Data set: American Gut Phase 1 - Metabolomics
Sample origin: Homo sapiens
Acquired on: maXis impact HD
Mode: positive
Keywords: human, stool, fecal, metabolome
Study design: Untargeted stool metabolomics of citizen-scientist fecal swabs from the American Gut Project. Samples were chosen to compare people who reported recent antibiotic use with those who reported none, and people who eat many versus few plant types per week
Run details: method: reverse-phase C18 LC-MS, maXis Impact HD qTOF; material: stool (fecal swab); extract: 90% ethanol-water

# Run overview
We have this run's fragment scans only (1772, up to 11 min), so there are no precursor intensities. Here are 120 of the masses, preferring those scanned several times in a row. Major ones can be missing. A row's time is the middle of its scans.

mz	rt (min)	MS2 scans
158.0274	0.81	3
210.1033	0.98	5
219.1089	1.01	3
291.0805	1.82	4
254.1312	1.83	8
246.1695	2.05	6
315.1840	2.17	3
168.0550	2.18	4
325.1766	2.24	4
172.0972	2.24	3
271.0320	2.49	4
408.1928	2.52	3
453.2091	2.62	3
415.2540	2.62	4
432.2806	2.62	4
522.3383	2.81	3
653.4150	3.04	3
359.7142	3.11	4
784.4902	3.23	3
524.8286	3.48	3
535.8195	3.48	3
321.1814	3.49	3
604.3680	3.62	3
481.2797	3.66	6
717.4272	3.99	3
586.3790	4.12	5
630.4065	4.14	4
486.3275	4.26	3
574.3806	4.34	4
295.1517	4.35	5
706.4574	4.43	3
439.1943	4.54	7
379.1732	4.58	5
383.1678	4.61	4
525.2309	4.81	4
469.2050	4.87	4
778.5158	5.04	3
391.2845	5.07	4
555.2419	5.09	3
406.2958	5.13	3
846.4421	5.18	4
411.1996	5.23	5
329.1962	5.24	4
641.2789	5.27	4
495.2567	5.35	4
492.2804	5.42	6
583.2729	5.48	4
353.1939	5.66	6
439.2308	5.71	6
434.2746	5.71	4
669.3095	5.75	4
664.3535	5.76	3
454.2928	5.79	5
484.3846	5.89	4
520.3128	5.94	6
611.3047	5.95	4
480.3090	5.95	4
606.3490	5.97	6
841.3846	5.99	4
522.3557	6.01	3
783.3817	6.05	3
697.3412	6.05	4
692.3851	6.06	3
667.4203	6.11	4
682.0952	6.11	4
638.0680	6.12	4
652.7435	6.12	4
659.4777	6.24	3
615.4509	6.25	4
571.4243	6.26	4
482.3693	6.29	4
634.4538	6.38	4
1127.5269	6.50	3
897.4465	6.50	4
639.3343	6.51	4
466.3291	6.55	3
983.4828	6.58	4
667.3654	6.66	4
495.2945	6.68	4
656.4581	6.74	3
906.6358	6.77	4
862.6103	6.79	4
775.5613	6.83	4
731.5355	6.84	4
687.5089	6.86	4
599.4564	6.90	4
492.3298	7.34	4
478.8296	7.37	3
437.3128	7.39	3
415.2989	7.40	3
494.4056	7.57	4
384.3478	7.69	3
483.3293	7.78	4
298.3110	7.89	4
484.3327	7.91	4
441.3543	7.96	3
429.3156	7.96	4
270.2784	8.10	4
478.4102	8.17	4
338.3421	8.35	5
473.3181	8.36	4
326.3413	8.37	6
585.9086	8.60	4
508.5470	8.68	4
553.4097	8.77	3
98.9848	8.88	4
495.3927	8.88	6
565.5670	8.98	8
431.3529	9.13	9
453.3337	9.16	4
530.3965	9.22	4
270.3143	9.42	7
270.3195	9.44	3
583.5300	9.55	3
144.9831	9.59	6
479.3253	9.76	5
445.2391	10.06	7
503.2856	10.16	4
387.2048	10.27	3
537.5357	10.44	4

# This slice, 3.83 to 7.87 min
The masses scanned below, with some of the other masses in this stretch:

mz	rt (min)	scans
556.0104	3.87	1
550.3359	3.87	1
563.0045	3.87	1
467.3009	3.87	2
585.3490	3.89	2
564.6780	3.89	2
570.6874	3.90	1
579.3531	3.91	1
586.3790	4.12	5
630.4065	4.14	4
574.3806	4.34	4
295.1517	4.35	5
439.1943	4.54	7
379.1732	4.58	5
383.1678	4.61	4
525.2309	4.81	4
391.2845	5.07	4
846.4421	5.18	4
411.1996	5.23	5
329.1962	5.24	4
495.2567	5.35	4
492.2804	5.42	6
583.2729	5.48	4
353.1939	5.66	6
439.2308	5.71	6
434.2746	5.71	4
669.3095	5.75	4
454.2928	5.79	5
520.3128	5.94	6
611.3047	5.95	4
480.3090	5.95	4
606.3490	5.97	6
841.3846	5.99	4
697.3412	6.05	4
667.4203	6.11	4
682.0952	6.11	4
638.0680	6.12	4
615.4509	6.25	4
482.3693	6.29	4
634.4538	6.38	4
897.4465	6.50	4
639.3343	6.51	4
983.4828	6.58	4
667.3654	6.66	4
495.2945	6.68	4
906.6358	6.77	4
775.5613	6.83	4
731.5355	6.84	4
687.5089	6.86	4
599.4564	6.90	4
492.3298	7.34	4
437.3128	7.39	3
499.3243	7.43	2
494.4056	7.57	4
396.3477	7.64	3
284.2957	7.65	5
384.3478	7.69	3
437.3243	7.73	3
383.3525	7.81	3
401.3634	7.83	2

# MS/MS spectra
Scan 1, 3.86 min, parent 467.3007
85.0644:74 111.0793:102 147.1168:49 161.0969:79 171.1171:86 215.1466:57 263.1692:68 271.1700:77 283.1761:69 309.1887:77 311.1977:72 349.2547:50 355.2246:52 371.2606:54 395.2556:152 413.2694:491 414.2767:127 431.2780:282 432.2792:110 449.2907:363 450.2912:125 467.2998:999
C26H43O7+; most likely C26H42O7 as [M+H]+. No structure assigned. (p = 0.71).
Fragment ions:
  467.2998 C26H43O7+ (precursor)
  449.2907 C26H41O6+ (H2O lost)
  431.2780 C26H39O5+ (2 H2O lost)
  414.2767 C26H38O4+•
  413.2694 C26H37O4+ (3 H2O lost)
  395.2556 C26H35O3+
  355.2246 C23H31O3+
  309.1887 C14H29O7+
  283.1761 C12H27O7+
  171.1171 C13H15+
  147.1168 C11H15+
  111.0793 C7H11O+
  85.0644 C5H9O+

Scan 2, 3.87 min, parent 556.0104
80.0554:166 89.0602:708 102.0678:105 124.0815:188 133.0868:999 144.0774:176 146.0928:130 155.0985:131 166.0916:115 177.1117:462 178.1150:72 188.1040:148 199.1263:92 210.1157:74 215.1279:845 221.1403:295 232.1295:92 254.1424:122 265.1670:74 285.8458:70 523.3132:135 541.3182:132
Low-mass fragments fit 89.0602 C4H9O2+. Commonly read as 89.0602 (polyethylene glycol unit), though other structures fit.

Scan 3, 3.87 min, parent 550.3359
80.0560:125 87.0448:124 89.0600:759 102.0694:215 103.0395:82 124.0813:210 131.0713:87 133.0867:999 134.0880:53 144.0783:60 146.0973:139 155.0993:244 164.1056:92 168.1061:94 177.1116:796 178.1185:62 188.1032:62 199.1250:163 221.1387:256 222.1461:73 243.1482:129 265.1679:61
Low-mass fragments fit 103.0395 C4H7O3+, 89.0600 C4H9O2+, 87.0448 C4H7O2+. Commonly read as 89.0600 (polyethylene glycol unit), though other structures fit.

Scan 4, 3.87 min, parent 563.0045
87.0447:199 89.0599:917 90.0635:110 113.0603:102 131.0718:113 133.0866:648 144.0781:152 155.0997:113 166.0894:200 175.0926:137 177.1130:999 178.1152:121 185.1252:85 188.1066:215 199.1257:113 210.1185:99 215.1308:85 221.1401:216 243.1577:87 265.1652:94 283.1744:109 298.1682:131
Low-mass fragments fit 113.0603 C6H9O2+, 89.0599 C4H9O2+, 87.0447 C4H7O2+. Commonly read as 89.0599 (polyethylene glycol unit), though other structures fit.

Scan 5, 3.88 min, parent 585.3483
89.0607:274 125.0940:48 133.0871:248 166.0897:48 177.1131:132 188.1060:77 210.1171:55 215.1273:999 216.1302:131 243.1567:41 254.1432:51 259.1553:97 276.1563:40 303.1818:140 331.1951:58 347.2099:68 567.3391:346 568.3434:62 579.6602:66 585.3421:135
C27H53O13+; most likely C27H52O13 as [M+H]+. No structure assigned. This scan alone may not settle the call. (p = 0.73).
Fragment ions:
  585.3421 C27H53O13+ (precursor)
  567.3391 C27H51O12+ (H2O lost)
  215.1273 C11H19O4+
Ranked candidates for C27H52O13 [M+H]+:
  O=C(O)CCCCCCCC(=O)OCCOCCOCCOCCOCCOCCOCCOCCOCCO (in silico) (7%)
  C#CCOCCOCCOCCOCCOCCOCCOCCOCCOCCOCCOCCOCCO (5%)
  something else (88%)

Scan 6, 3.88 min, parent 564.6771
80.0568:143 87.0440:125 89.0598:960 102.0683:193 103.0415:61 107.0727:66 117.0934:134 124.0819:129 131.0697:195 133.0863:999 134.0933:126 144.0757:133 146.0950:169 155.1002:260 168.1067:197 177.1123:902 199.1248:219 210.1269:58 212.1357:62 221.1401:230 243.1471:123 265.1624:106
Low-mass fragments fit 144.0757 C5H10N3O2+, 89.0598 C4H9O2+, 87.0440 C4H7O2+. Commonly read as 89.0598 (polyethylene glycol unit), though other structures fit.

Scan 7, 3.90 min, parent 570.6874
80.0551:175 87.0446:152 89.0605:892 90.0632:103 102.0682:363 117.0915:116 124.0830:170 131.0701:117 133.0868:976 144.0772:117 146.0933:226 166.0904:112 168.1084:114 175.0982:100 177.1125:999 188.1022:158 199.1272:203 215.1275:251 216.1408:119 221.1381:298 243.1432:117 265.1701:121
Low-mass fragments fit 117.0915 C6H13O2+, 89.0605 C4H9O2+, 87.0446 C4H7O2+. Commonly read as 89.0605 (polyethylene glycol unit), though other structures fit.

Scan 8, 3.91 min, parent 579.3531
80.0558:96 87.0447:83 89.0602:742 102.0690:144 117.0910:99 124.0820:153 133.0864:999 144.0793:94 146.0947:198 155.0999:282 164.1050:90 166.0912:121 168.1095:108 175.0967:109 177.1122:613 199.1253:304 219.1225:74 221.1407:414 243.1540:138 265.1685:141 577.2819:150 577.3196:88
Tentative composition C32H51O9+. This scan alone may not settle the call. (p = 0.87).
Fragment ions:
  219.1225 C10H19O5+
  175.0967 C8H15O4+
  117.0910 C6H13O2+
  87.0447 C4H7O2+

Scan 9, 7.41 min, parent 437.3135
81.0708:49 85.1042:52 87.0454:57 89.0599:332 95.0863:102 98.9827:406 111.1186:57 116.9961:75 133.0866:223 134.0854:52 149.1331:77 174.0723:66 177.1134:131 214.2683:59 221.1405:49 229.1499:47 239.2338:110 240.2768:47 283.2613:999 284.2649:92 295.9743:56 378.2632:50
Tentative composition C28H41N2O2+. This scan alone may not settle the call. (p = 0.83).
Fragment ions:
  283.2613 C18H35O2+
  149.1331 C11H17+
  95.0863 C7H11+

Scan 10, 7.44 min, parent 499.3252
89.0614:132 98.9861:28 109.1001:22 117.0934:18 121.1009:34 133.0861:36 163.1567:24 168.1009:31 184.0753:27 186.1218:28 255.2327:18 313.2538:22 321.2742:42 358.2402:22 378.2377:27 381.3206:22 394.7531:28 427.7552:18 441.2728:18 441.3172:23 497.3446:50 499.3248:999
Low-mass fragments fit 121.1009 C9H13+, 109.1001 C8H13+.

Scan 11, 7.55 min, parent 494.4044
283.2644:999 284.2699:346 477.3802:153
The ion is C26H56NO7+. Much of the strong signal is not assigned to this ion.

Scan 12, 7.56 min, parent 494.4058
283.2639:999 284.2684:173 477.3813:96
Tentative composition C26H56NO7+. This spectrum alone may not be enough to confirm it. Much of the strong signal is not assigned to this ion.

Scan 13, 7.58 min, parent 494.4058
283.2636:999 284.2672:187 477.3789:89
The ion is C26H56NO7+. Much of the strong signal is not assigned to this ion.

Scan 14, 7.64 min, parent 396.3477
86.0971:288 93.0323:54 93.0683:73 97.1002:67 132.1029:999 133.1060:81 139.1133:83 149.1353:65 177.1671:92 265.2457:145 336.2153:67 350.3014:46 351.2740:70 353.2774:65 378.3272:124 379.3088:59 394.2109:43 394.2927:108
Low-mass fragments fit 97.1002 C7H13+, 86.0971 C5H12N+. Commonly read as 86.0971 (leucine or isoleucine immonium), though other structures fit.

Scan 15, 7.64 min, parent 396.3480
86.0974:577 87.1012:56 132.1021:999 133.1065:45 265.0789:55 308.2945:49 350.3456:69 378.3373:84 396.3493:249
Tentatively the lipid FA 18:1 amide of leucine (C24H45NO3, [M+H]+). This scan alone may not settle the call. (p = 0.54).
Fragment ions:
  396.3493 C24H46NO3+ (precursor)
  378.3373 C24H44NO2+ (H2O lost)
  308.2945 C20H38NO+ (C4H8O2 lost)
  132.1021 C6H14NO2+

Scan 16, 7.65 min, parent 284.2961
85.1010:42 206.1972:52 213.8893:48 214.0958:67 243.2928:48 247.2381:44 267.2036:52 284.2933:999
The ion is C18H38NO+. This scan alone may not settle the call.

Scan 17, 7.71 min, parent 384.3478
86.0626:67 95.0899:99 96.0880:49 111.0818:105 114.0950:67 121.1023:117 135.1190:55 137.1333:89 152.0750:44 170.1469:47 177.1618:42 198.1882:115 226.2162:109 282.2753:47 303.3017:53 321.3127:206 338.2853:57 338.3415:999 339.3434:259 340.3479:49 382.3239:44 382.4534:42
C23H46NO3+; most likely C23H45NO3 as [M+H]+. No structure assigned. (p = 0.82).
Fragment ions:
  338.3415 C22H44NO+ (CH2O2 lost)
  321.3127 C22H41O+ (CH5NO2 lost)
  226.2162 C14H28NO+

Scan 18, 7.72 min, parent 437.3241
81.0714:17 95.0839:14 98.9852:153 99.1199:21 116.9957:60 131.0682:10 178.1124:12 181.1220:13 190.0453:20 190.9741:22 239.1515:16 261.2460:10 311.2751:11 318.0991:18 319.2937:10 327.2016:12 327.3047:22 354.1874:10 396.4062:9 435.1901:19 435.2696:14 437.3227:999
Tentative composition C24H46NaO5+. This ion alone may not settle the call.

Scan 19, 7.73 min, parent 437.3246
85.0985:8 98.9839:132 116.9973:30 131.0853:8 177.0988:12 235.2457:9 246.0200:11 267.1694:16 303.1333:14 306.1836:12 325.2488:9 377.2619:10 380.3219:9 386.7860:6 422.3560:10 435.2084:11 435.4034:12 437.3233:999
Tentative composition C24H46NaO5+. This ion alone may not settle the call. (p = 0.67).
Fragment ions:
  437.3233 C24H46NaO5+ (precursor)
  131.0853 C10H11+

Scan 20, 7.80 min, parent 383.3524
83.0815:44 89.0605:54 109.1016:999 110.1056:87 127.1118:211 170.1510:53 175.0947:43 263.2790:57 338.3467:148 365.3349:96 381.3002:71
C24H47O3+; most likely C24H46O3 as [M+H]+. No structure assigned. (p = 0.88).
Fragment ions:
  127.1118 C8H15O+
  109.1016 C8H13+

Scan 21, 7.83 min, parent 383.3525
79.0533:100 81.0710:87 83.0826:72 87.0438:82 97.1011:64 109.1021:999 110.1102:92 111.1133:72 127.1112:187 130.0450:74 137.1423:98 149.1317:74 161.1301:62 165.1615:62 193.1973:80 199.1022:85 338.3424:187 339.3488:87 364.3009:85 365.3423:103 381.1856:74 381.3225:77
Tentative composition C24H47O3+.

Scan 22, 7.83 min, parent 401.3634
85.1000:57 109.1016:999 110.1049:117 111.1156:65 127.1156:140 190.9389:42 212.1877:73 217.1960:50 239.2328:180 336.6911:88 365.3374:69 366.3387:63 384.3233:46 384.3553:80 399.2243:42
Tentative composition C24H49O4+. This ion alone may not settle the call. (p = 0.87).
Fragment ions:
  109.1016 C8H13+

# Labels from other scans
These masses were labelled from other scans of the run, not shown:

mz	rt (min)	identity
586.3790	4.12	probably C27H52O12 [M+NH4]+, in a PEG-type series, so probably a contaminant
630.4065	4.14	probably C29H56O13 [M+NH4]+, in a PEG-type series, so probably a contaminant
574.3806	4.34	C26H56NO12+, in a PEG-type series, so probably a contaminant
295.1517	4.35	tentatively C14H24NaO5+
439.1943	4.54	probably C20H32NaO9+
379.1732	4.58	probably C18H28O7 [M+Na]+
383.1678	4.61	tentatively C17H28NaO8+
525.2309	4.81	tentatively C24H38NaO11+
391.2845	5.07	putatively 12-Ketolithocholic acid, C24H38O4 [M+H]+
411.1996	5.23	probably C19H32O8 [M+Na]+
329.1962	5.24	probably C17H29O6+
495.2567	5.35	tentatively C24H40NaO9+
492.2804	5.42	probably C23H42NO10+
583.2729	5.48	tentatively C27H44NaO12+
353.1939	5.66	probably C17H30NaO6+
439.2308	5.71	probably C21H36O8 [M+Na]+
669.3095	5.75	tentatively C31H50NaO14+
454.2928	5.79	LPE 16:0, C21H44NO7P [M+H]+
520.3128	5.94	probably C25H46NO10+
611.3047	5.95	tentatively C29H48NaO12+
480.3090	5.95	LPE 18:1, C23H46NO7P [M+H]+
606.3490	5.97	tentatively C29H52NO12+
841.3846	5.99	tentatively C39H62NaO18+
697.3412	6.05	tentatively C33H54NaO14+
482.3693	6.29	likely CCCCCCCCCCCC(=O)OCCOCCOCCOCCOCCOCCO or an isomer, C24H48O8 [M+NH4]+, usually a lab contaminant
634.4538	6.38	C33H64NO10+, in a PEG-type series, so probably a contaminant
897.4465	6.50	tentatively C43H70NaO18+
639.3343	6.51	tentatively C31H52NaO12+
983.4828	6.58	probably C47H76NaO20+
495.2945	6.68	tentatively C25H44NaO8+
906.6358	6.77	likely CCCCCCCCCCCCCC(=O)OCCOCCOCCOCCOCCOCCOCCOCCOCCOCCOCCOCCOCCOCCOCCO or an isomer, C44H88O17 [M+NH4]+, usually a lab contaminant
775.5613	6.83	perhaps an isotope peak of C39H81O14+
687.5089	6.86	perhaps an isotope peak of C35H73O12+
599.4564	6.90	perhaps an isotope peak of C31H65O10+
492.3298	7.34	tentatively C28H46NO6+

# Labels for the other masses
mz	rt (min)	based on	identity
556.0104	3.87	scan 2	not assigned
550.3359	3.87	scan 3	not assigned
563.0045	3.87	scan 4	not assigned
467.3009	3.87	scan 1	probably C26H42O7 [M+H]+
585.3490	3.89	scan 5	probably C27H52O13 [M+H]+, in a PEG-type series, so probably a contaminant
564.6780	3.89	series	probably an ethoxylated polymer, in a series 44.026 Da apart in neutral mass
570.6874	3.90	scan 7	not assigned
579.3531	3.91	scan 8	tentatively C32H51O9+
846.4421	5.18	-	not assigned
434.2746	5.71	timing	probably [M+NH4]+ of the molecule that gives 439.2308 (C21H36O8)
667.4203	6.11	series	probably an ethoxylated polymer, in a series 44.026 Da apart in neutral mass
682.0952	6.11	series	probably an ethoxylated polymer, in a series 44.026 Da apart in neutral mass
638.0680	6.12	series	probably an ethoxylated polymer, in a series 44.026 Da apart in neutral mass
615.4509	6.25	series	probably an ethoxylated polymer, in a series 44.026 Da apart in neutral mass
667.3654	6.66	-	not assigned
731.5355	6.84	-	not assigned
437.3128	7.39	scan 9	tentatively C28H41N2O2+
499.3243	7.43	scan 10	not assigned
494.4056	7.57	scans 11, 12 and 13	probably C26H56NO7+ (the spectrum may be mixed)
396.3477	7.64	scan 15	tentatively FA 18:1 amide of leucine, C24H45NO3 [M+H]+
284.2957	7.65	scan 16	probably C18H38NO+
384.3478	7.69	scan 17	probably C23H45NO3 [M+H]+
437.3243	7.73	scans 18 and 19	tentatively C24H46NaO5+
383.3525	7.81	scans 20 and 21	probably C24H46O3 [M+H]+
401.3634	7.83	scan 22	tentatively C24H49O4+

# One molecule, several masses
- At 5.71 min, 2 masses probably come from one molecule, C21H36O8: 439.2308 [M+Na]+ and 434.2746 [M+NH4]+.